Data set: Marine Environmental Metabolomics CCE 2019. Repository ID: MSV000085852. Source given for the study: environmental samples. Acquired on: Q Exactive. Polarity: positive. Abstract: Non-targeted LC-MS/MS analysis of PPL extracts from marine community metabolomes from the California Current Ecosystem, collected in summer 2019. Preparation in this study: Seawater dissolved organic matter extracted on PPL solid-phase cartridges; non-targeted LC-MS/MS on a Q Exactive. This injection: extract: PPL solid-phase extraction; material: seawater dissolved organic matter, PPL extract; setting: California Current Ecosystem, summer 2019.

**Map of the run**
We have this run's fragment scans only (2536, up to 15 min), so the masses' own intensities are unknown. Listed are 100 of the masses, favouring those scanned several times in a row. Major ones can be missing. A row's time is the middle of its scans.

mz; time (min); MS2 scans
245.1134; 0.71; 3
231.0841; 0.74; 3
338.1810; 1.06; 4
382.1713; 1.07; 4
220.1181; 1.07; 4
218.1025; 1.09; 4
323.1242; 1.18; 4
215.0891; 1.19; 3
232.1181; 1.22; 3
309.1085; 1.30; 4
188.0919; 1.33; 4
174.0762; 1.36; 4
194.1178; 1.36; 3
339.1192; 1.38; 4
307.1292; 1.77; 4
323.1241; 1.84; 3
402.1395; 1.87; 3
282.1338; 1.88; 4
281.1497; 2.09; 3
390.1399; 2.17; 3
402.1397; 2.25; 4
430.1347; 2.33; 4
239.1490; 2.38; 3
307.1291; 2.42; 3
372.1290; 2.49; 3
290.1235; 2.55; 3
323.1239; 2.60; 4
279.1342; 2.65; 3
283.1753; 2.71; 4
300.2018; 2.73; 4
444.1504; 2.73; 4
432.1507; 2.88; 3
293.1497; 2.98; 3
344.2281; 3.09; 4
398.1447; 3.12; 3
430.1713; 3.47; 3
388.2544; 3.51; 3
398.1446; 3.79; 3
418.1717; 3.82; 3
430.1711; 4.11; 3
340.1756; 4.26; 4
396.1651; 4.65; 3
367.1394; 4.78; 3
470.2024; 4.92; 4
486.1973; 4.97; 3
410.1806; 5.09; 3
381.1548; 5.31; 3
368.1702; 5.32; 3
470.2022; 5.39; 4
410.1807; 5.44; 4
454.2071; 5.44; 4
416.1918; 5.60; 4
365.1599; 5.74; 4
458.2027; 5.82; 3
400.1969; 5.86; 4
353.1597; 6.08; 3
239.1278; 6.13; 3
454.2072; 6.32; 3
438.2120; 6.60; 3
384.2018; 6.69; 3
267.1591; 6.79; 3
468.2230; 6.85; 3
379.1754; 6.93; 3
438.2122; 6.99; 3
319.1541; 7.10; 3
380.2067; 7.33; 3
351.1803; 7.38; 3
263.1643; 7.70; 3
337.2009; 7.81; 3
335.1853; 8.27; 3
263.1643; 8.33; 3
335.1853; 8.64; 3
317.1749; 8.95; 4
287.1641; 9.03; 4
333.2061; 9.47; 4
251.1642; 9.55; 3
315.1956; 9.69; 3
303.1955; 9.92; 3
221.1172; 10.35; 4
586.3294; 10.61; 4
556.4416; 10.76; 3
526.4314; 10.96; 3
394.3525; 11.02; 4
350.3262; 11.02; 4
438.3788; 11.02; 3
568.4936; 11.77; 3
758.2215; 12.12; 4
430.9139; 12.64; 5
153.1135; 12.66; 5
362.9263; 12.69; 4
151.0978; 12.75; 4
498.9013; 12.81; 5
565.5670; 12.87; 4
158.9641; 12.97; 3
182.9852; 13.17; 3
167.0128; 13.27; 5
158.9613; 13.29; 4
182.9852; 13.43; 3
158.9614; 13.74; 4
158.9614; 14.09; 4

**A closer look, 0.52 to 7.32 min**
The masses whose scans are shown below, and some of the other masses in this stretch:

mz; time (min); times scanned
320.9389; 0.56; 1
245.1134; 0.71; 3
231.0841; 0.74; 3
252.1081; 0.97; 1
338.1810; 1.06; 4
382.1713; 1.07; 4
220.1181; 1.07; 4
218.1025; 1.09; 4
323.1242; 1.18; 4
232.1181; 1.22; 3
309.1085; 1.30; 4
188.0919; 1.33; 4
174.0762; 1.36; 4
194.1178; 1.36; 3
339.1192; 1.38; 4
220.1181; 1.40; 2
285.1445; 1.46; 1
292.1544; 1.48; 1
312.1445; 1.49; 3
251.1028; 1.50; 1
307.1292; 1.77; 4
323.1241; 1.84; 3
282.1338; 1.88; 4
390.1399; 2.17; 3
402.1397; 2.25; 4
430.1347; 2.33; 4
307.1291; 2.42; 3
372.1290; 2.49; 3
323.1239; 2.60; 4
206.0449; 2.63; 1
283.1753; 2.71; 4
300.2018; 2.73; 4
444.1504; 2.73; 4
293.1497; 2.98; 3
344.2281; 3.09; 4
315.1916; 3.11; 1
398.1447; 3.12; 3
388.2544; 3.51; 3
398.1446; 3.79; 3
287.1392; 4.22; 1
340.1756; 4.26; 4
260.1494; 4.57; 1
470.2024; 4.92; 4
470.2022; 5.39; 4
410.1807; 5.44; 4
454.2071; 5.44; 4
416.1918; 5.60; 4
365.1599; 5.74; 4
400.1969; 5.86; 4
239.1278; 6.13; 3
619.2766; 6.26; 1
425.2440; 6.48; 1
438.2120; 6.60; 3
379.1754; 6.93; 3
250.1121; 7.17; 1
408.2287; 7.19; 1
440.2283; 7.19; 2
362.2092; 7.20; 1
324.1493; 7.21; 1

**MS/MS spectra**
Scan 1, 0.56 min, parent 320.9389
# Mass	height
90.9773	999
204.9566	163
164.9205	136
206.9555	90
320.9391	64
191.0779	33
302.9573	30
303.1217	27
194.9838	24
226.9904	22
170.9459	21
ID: Reads as inorganic or metal-containing ion.

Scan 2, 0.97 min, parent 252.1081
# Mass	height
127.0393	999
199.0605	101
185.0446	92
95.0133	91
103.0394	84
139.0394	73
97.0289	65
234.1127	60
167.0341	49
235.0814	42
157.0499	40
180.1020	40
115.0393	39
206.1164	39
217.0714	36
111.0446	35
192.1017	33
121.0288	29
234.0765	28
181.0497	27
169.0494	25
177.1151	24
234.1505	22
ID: Ion C9H18NO7+, likely [M+NH4]+ of C9H14O7; structure open.
Peak assignments: 235.0814: C9H15O7+ (NH3 lost) | 199.0605: C9H11O5+ (2 H2O + NH3 lost) | 185.0446: C8H9O5+ | 167.0341: C8H7O4+ | 157.0499: C7H9O4+ | 139.0394: C7H7O3+ | 127.0393: C6H7O3+ | 103.0394: C4H7O3+ | 97.0289: C5H5O2+ | 95.0133: C5H3O2+
Chance of each structure for C9H14O7 [M+NH4]+: COC(=O)C1OCOC2C(CO)OCOC12 10% | not listed 90%

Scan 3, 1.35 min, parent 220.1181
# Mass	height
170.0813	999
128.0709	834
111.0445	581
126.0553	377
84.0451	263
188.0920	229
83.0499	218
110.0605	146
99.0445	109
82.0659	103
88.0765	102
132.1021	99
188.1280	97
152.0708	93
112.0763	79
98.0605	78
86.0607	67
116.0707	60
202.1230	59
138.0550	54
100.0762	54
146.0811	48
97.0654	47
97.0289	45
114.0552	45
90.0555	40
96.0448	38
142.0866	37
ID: Ion C9H18NO5+, likely [M+H]+ of C9H17NO5; structure open. Class: Organooxygen compounds.
Peak assignments: 188.0920: C8H14NO4+ (CH4O lost) | 170.0813: C8H12NO3+ | 152.0708: C8H10NO2+ | 146.0811: C6H12NO3+ (C3H6O2 lost) | 138.0550: C7H8NO2+ | 132.1021: C6H14NO2+ (C3H4O3 lost) | 128.0709: C6H10NO2+ (C3H8O3 lost) | 126.0553: C6H8NO2+ | 116.0707: C5H10NO2+ | 114.0552: C5H8NO2+ | 112.0763: C6H10NO+ | 111.0445: C6H7O2+ | 110.0605: C6H8NO+ | 100.0762: C5H10NO+ | 99.0445: C5H7O2+ | 98.0605: C5H8NO+ | 97.0654: C6H9O+ | 97.0289: C5H5O2+ | 88.0765: C4H10NO+ | 86.0607: C4H8NO+ | 84.0451: C4H6NO+ | 83.0499: C5H7O+ | 82.0659: C5H8N+

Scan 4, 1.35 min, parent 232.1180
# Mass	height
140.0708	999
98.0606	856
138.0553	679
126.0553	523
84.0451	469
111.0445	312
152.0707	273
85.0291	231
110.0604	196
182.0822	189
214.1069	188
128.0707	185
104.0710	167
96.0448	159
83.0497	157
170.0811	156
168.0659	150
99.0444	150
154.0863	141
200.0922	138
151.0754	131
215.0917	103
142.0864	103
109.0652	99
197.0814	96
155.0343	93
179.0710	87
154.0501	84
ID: The ion is C10H18NO5+.
Peak assignments: 215.0917: C10H15O5+ (NH3 lost) | 200.0922: C9H14NO4+ (CH4O lost) | 197.0814: C10H13O4+ (H2O + NH3 lost) | 182.0822: C9H12NO3+ | 179.0710: C10H11O3+ (2 H2O + NH3 lost) | 170.0811: C8H12NO3+ (C2H6O2 lost) | 168.0659: C8H10NO3+ | 155.0343: C7H7O4+ | 154.0863: C8H12NO2+ (C2H6O3 lost) | 154.0501: C7H8NO3+ | 152.0707: C8H10NO2+ | 151.0754: C9H11O2+ | 142.0864: C7H12NO2+ (C3H6O3 lost) | 140.0708: C7H10NO2+ (C3H8O3 lost) | 138.0553: C7H8NO2+ | 128.0707: C6H10NO2+ | 126.0553: C6H8NO2+ | 111.0445: C6H7O2+ | 110.0604: C6H8NO+ | 109.0652: C7H9O+ | 104.0710: C4H10NO2+ | 99.0444: C5H7O2+ | 98.0606: C5H8NO+ | 96.0448: C5H6NO+ | 85.0291: C4H5O2+ | 84.0451: C4H6NO+ | 83.0497: C5H7O+

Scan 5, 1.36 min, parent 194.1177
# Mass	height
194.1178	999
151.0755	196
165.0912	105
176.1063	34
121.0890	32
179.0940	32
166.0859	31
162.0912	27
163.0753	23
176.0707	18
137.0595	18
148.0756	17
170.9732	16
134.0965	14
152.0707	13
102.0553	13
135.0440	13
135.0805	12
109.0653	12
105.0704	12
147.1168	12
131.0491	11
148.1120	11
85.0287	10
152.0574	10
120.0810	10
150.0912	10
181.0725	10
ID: Ion C11H16NO2+, likely [M+H]+ of C11H15NO2; structure open. Class: Tetrahydroisoquinolines.
Peak assignments: 194.1178: C11H16NO2+ precursor | 179.0940: C10H13NO2+• | 166.0859: C9H12NO2+ (C2H4 lost) | 165.0912: C10H13O2+ (CH3N lost) | 163.0753: C10H11O2+ (CH5N lost) | 162.0912: C10H12NO+ (CH4O lost) | 152.0707: C8H10NO2+ (C3H6 lost) | 151.0755: C9H11O2+ (C2H5N lost) | 150.0912: C9H12NO+ (C2H4O lost) | 148.1120: C10H14N+ (CH2O2 lost) | 148.0756: C9H10NO+ (C2H6O lost) | 137.0595: C8H9O2+ (C3H7N lost) | 135.0805: C9H11O+ (C2H5NO lost) | 135.0440: C8H7O2+ (C3H9N lost) | 134.0965: C9H12N+ (C2H4O2 lost) | 131.0491: C9H7O+ | 121.0890: C8H11N+• | 120.0810: C8H10N+ (C3H6O2 lost) | 109.0653: C7H9O+ (C4H7NO lost) | 105.0704: C8H9+ (C3H7NO2 lost) | 102.0553: C4H8NO2+ (C7H8 lost) | 85.0287: C4H5O2+
Chance of each structure for C11H15NO2 [M+H]+: 7-methoxy-2-methyl-3,4-dihydro-1H-isoquinolin-6-ol, COc1cc2c(cc1O)CCN(C)C2 22% | Corypalline, COc1cc2c(cc1O)CN(C)CC2 15% | 5-methoxy-2-methyl-3,4-dihydro-1H-isoquinolin-7-ol, COc1cc(O)cc2c1CCN(C)C2 6% | n-methylsalsolinol, CC1c2cc(O)c(O)cc2CCN1C 4% | not listed 53%

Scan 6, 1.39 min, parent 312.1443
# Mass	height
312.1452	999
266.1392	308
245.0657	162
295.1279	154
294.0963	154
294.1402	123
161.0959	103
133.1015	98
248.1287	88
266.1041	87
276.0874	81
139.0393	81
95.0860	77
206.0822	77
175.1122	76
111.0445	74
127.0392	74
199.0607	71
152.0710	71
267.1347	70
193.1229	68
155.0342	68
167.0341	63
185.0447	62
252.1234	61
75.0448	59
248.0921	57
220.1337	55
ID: Ion C15H22NO6+, likely [M+H]+ of C15H21NO6; structure open.
Peak assignments: 312.1452: C15H22NO6+ precursor | 266.1392: C14H20NO4+ (CH2O2 lost) | 266.1041: C13H16NO5+ (C2H6O lost) | 252.1234: C13H18NO4+ (C2H4O2 lost) | 248.1287: C14H18NO3+ (CH2O2 + H2O lost) | 248.0921: C13H14NO4+ | 220.1337: C13H18NO2+ (C2H4O4 lost) | 206.0822: C11H12NO3+ | 199.0607: C9H11O5+ | 193.1229: C12H17O2+ | 185.0447: C8H9O5+ | 175.1122: C12H15O+ | 167.0341: C8H7O4+ | 161.0959: C11H13O+ | 155.0342: C7H7O4+ | 152.0710: C8H10NO2+ | 139.0393: C7H7O3+ | 127.0392: C6H7O3+ | 111.0445: C6H7O2+ | 95.0860: C7H11+ | 75.0448: C3H7O2+
Chance of each structure for C15H21NO6 [M+H]+: Domoic acid, CC(=CC=CC(C)C(=O)O)C1CNC(C(=O)O)C1CC(=O)O 14% | not listed 86%

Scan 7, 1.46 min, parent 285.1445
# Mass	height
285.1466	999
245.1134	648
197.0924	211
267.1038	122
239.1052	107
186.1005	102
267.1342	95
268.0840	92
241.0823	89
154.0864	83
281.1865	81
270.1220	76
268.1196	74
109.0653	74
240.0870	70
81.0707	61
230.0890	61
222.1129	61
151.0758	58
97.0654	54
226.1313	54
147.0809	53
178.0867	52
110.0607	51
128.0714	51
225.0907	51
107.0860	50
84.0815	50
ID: Tentative composition C13H21N2O5+.
Peak assignments: 285.1466: C13H21N2O5+ precursor | 270.1220: C12H18N2O5+• | 268.1196: C13H18NO5+ (NH3 lost) | 267.1342: C13H19N2O4+ (H2O lost) | 245.1134: C10H17N2O5+ (C3H4 lost) | 241.0823: C10H13N2O5+ (C3H8 lost) | 240.0870: C11H14NO5+ (C2H7N lost) | 222.1129: C12H16NO3+ (CH5NO2 lost) | 197.0924: C9H13N2O3+ (C4H8O2 lost) | 178.0867: C10H12NO2+ | 154.0864: C8H12NO2+ | 151.0758: C9H11O2+ | 147.0809: C10H11O+ | 128.0714: C6H10NO2+ | 110.0607: C6H8NO+ | 109.0653: C7H9O+ | 107.0860: C8H11+ | 97.0654: C6H9O+ | 84.0815: C5H10N+ | 81.0707: C6H9+

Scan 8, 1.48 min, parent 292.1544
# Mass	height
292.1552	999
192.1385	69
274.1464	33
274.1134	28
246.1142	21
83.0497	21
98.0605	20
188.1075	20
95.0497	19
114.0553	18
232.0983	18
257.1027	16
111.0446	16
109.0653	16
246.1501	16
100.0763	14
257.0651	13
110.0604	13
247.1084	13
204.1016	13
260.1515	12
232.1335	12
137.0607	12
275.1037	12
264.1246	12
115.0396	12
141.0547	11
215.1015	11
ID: The ion is C16H22NO4+.
Peak assignments: 292.1552: C16H22NO4+ precursor | 264.1246: C14H18NO4+ (C2H4 lost) | 246.1501: C15H20NO2+ (CH2O2 lost) | 246.1142: C14H16NO3+ (C2H6O lost) | 232.1335: C14H18NO2+ (C2H4O2 lost) | 232.0983: C13H14NO3+ (C3H8O lost) | 204.1016: C12H14NO2+ (C4H8O2 lost) | 192.1385: C12H18NO+ | 188.1075: C12H14NO+ | 141.0547: C7H9O3+ | 137.0607: C8H9O2+ | 115.0396: C5H7O3+ | 114.0553: C5H8NO2+ | 111.0446: C6H7O2+ | 110.0604: C6H8NO+ | 109.0653: C7H9O+ | 100.0763: C5H10NO+ | 98.0605: C5H8NO+ | 95.0497: C6H7O+ | 83.0497: C5H7O+

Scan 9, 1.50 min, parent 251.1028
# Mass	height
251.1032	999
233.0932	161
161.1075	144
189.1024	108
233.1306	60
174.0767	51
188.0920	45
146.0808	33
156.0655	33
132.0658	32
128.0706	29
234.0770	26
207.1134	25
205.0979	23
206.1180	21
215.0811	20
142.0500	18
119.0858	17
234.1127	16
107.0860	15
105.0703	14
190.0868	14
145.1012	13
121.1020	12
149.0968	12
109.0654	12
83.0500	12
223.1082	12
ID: The ion is C12H15N2O4+.
Peak assignments: 251.1032: C12H15N2O4+ precursor | 234.0770: C12H12NO4+ (NH3 lost) | 233.0932: C12H13N2O3+ (H2O lost) | 223.1082: C11H15N2O3+ (CO lost) | 207.1134: C11H15N2O2+ (CO2 lost) | 205.0979: C11H13N2O2+ (CH2O2 lost) | 190.0868: C11H12NO2+ (CH3NO2 lost) | 189.1024: C11H13N2O+ (CH2O3 lost) | 174.0767: C7H12NO4+ (C5H3N lost) | 161.1075: C10H13N2+ (C2H2O4 lost) | 156.0655: C7H10NO3+ (C5H5NO lost) | 149.0968: C10H13O+ | 146.0808: C6H12NO3+ | 142.0500: C6H8NO3+ | 132.0658: C5H10NO3+ | 128.0706: C6H10NO2+ | 121.1020: C9H13+ | 119.0858: C9H11+ | 109.0654: C7H9O+ | 107.0860: C8H11+ | 105.0703: C8H9+ | 83.0500: C5H7O+

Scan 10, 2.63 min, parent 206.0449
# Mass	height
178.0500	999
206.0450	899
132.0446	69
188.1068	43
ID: Ion C10H8NO4+, likely [M+H]+ of C10H7NO4; structure open. Class: Quinolines and derivatives.
Peak assignments: 206.0450: C10H8NO4+ precursor | 178.0500: C9H8NO3+ (CO lost) | 132.0446: C8H6NO+ (C2H2O3 lost)
Chance of each structure for C10H7NO4 [M+H]+: xanthurenic acid, O=C(O)c1cc(O)c2cccc(O)c2n1 26% | 6-hydroxykynurenic acid, O=C(O)c1cc(=O)c2cc(O)ccc2[nH]1 5% | not listed 69%

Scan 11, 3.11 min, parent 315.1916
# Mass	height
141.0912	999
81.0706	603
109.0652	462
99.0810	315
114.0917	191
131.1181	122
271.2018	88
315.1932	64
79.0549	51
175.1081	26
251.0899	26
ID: Best formula C15H26N2O5 as [M+H]+; not identified further.
Peak assignments: 315.1932: C15H27N2O5+ precursor | 271.2018: C14H27N2O3+ (CO2 lost) | 141.0912: C8H13O2+ | 131.1181: C6H15N2O+ | 114.0917: C6H12NO+ | 109.0652: C7H9O+ | 99.0810: C6H11O+ | 81.0706: C6H9+ | 79.0549: C6H7+

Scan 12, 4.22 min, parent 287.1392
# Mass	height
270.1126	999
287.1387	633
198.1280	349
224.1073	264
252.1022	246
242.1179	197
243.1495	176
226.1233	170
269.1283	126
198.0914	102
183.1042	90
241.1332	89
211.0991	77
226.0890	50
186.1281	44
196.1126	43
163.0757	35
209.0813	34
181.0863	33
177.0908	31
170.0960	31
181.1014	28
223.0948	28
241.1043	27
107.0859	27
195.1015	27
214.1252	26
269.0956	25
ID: Ion C16H19N2O3+, likely [M+H]+ of C16H18N2O3; structure open.
Peak assignments: 287.1387: C16H19N2O3+ precursor | 270.1126: C16H16NO3+ (NH3 lost) | 252.1022: C16H14NO2+ (H2O + NH3 lost) | 243.1495: C15H19N2O+ (CO2 lost) | 242.1179: C15H16NO2+ (CH3NO lost) | 226.1233: C15H16NO+ (CH3NO2 lost) | 224.1073: C15H14NO+ (CH5NO2 lost) | 198.1280: C14H16N+ (C2H3NO3 lost) | 198.0914: C13H12NO+ (C3H7NO2 lost) | 196.1126: C14H14N+ (C2H5NO3 lost) | 186.1281: C13H16N+

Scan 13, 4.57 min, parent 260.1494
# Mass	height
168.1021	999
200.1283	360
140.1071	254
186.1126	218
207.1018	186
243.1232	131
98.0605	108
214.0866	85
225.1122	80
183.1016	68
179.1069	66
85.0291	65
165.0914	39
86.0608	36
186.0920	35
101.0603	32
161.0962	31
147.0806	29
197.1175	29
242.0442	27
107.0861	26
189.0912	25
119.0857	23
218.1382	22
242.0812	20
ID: The ion is C12H22NO5+.
Peak assignments: 243.1232: C12H19O5+ (NH3 lost) | 225.1122: C12H17O4+ (H2O + NH3 lost) | 207.1018: C12H15O3+ (2 H2O + NH3 lost) | 200.1283: C10H18NO3+ (C2H4O2 lost) | 186.1126: C9H16NO3+ (C3H6O2 lost) | 183.1016: C10H15O3+ (C2H7NO2 lost) | 179.1069: C11H15O2+ | 168.1021: C9H14NO2+ (C3H8O3 lost) | 140.1071: C8H14NO+ | 98.0605: C5H8NO+ | 85.0291: C4H5O2+

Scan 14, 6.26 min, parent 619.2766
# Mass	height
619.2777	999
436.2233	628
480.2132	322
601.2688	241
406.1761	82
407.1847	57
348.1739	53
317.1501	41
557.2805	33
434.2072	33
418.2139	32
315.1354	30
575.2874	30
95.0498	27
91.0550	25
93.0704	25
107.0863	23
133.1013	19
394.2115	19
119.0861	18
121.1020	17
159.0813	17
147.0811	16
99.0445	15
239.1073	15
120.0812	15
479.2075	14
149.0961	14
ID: Ion C33H39N4O8+, likely [M+H]+ of C33H38N4O8; structure open. Class: Tetrapyrroles and derivatives.
Peak assignments: 619.2777: C33H39N4O8+ precursor | 601.2688: C33H37N4O7+ (H2O lost) | 575.2874: C32H39N4O6+ (CO2 lost) | 480.2132: C26H30N3O6+ | 436.2233: C25H30N3O4+ | 418.2139: C25H28N3O3+ | 406.1761: C23H24N3O4+ | 317.1501: C17H21N2O4+ | 315.1354: C17H19N2O4+ | 95.0498: C6H7O+ | 93.0704: C7H9+ | 91.0550: C7H7+

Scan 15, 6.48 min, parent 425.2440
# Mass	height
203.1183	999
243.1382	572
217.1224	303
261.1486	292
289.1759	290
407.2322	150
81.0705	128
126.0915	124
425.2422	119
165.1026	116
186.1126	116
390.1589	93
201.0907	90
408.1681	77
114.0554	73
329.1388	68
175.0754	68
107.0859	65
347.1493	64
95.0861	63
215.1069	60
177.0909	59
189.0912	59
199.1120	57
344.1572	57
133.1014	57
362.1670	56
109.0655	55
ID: The ion is C25H33N2O4+.
Peak assignments: 425.2422: C25H33N2O4+ precursor | 261.1486: C16H21O3+ | 243.1382: C16H19O2+ | 217.1224: C14H17O2+ | 215.1069: C14H15O2+ | 203.1183: C12H15N2O+ | 199.1120: C14H15O+ | 189.0912: C12H13O2+ | 186.1126: C9H16NO3+ | 177.0909: C11H13O2+ | 175.0754: C11H11O2+ | 165.1026: C9H13N2O+ | 126.0915: C7H12NO+ | 114.0554: C5H8NO2+ | 109.0655: C7H9O+ | 107.0859: C8H11+ | 95.0861: C7H11+ | 81.0705: C6H9+

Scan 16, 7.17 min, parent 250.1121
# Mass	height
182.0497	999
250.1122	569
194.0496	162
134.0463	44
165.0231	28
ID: Tentatively N-(3-methylbut-2-enyl)-2-methylsulfanyl-7H-purin-6-amine, CSc1nc(NCC=C(C)C)c2[nH]cnc2n1 (C11H15N5S, [M+H]+).
Peak assignments: 250.1122: C11H16N5S+ precursor | 194.0496: C7H8N5S+ (C4H8 lost) | 182.0497: C6H8N5S+ (C5H8 lost) | 134.0463: C5H4N5+
Chance of each structure for C11H15N5S [M+H]+: N-(3-methylbut-2-enyl)-2-methylsulfanyl-7H-purin-6-amine, CSc1nc(NCC=C(C)C)c2[nH]cnc2n1 61% | not listed 39%

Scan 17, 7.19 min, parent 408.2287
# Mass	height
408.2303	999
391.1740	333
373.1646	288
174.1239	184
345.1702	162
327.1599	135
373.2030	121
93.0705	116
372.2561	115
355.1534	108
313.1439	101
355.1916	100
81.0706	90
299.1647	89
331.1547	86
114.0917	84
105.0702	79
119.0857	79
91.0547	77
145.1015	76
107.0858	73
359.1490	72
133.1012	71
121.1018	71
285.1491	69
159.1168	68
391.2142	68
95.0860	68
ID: Fragments with one fitting formula: 174.1239 C7H16N3O2+, 159.1168 C12H15+, 121.1018 C9H13+, 119.0857 C9H11+, 114.0917 C6H12NO+, 107.0858 C8H11+, 105.0702 C8H9+, 95.0860 C7H11+, 93.0705 C7H9+, 91.0547 C7H7+, 81.0706 C6H9+. No confident formula. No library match.

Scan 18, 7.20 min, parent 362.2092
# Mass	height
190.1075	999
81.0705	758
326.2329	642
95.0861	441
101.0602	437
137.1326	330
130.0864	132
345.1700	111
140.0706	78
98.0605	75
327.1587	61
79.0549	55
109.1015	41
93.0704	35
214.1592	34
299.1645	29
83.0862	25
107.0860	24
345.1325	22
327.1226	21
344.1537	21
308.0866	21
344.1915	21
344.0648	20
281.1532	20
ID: Precursor loses HCl to 326.2329. Fragments with one fitting formula: 140.0706 C7H10NO2+, 137.1326 C10H17+, 130.0864 C6H12NO2+, 101.0602 C5H9O2+, 98.0605 C5H8NO+, 95.0861 C7H11+, 81.0705 C6H9+, 79.0549 C6H7+. No confident formula. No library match.

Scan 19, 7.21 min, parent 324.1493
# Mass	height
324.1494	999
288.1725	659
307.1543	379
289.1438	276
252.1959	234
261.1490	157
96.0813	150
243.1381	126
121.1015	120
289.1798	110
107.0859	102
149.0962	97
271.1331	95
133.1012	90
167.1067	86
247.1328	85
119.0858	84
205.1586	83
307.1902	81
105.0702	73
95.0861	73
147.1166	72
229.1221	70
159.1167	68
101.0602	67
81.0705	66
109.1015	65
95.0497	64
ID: Precursor loses HCl to 288.1725. Fragments with one fitting formula: 149.0962 C10H13O+, 121.1015 C9H13+, 119.0858 C9H11+, 109.1015 C8H13+, 107.0859 C8H11+, 105.0702 C8H9+, 101.0602 C5H9O2+, 96.0813 C6H10N+, 95.0861 C7H11+, 95.0497 C6H7O+, 81.0705 C6H9+. No confident formula. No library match.

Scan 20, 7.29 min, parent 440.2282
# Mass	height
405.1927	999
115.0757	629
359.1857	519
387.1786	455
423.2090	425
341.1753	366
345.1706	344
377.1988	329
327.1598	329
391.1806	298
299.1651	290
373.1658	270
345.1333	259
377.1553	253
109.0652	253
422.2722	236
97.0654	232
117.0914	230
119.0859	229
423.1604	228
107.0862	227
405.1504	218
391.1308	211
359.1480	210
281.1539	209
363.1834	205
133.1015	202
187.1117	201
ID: Ion C22H34NO8+, likely [M+NH4]+ of C22H30O8; structure open.
Peak assignments: 405.1927: C22H29O7+ (H2O + NH3 lost) | 373.1658: C21H25O6+ | 359.1857: C21H27O5+ | 345.1706: C20H25O5+ | 345.1333: C19H21O6+ | 341.1753: C21H25O4+ | 327.1598: C20H23O4+ | 299.1651: C19H23O3+ | 281.1539: C19H21O2+ | 187.1117: C13H15O+ | 119.0859: C9H11+ | 117.0914: C6H13O2+ | 115.0757: C6H11O2+ | 109.0652: C7H9O+ | 107.0862: C8H11+ | 97.0654: C6H9O+

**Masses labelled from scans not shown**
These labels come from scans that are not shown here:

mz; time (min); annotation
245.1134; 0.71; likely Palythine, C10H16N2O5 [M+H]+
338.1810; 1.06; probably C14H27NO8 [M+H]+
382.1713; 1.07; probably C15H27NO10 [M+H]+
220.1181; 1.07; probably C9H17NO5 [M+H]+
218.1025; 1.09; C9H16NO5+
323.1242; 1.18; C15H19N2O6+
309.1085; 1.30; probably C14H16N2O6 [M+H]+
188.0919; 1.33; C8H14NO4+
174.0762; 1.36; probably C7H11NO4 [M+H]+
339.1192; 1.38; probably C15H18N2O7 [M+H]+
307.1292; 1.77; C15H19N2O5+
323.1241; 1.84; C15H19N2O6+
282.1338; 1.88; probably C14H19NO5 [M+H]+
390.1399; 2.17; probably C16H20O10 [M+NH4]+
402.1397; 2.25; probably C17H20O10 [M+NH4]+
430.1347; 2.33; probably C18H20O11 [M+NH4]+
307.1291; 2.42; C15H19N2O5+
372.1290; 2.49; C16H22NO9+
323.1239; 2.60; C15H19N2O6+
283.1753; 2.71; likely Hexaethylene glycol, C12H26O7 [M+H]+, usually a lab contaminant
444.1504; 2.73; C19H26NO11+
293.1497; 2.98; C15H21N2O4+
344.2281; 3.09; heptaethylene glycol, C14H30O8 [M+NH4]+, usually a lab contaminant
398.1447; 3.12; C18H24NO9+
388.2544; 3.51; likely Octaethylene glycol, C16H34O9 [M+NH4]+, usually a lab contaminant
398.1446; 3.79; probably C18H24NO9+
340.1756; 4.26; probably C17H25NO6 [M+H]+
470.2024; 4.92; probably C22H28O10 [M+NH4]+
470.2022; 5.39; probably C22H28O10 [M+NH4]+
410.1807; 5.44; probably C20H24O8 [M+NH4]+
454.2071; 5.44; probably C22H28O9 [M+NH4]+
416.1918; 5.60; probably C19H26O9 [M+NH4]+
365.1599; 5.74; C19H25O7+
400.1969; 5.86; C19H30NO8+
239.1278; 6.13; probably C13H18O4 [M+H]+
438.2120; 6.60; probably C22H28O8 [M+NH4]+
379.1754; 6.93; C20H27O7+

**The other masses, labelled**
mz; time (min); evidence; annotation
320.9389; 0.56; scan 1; probably an inorganic or metal-containing ion
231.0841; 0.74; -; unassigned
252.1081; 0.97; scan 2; probably C9H14O7 [M+NH4]+
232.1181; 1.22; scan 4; C10H18NO5+
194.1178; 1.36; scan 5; probably C11H15NO2 [M+H]+
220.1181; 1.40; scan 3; probably C9H17NO5 [M+H]+
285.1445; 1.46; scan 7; tentatively C13H21N2O5+
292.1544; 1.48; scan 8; C16H22NO4+
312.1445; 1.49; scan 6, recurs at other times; probably C15H21NO6 [M+H]+ (perhaps background, or a peak's tail)
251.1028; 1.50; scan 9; C12H15N2O4+
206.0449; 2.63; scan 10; probably C10H7NO4 [M+H]+
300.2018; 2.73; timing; probably [M+NH4]+ of the molecule that gives 283.1753 (likely Hexaethylene glycol), usually a lab contaminant
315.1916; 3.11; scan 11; probably C15H26N2O5 [M+H]+
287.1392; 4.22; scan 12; probably C16H18N2O3 [M+H]+
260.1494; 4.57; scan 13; C12H22NO5+
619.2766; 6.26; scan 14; probably C33H38N4O8 [M+H]+
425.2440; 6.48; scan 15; C25H33N2O4+
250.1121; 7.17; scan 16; tentatively N-(3-methylbut-2-enyl)-2-methylsulfanyl-7H-purin-6-amine, C11H15N5S [M+H]+
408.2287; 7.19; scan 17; unassigned
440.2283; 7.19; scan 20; probably C22H30O8 [M+NH4]+
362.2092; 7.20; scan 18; unassigned
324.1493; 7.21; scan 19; unassigned

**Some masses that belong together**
- At 2.71 min, 2 masses probably come from one molecule, likely Hexaethylene glycol (C12H26O7), usually a lab contaminant: 283.1753 [M+H]+ and 300.2018 [M+NH4]+.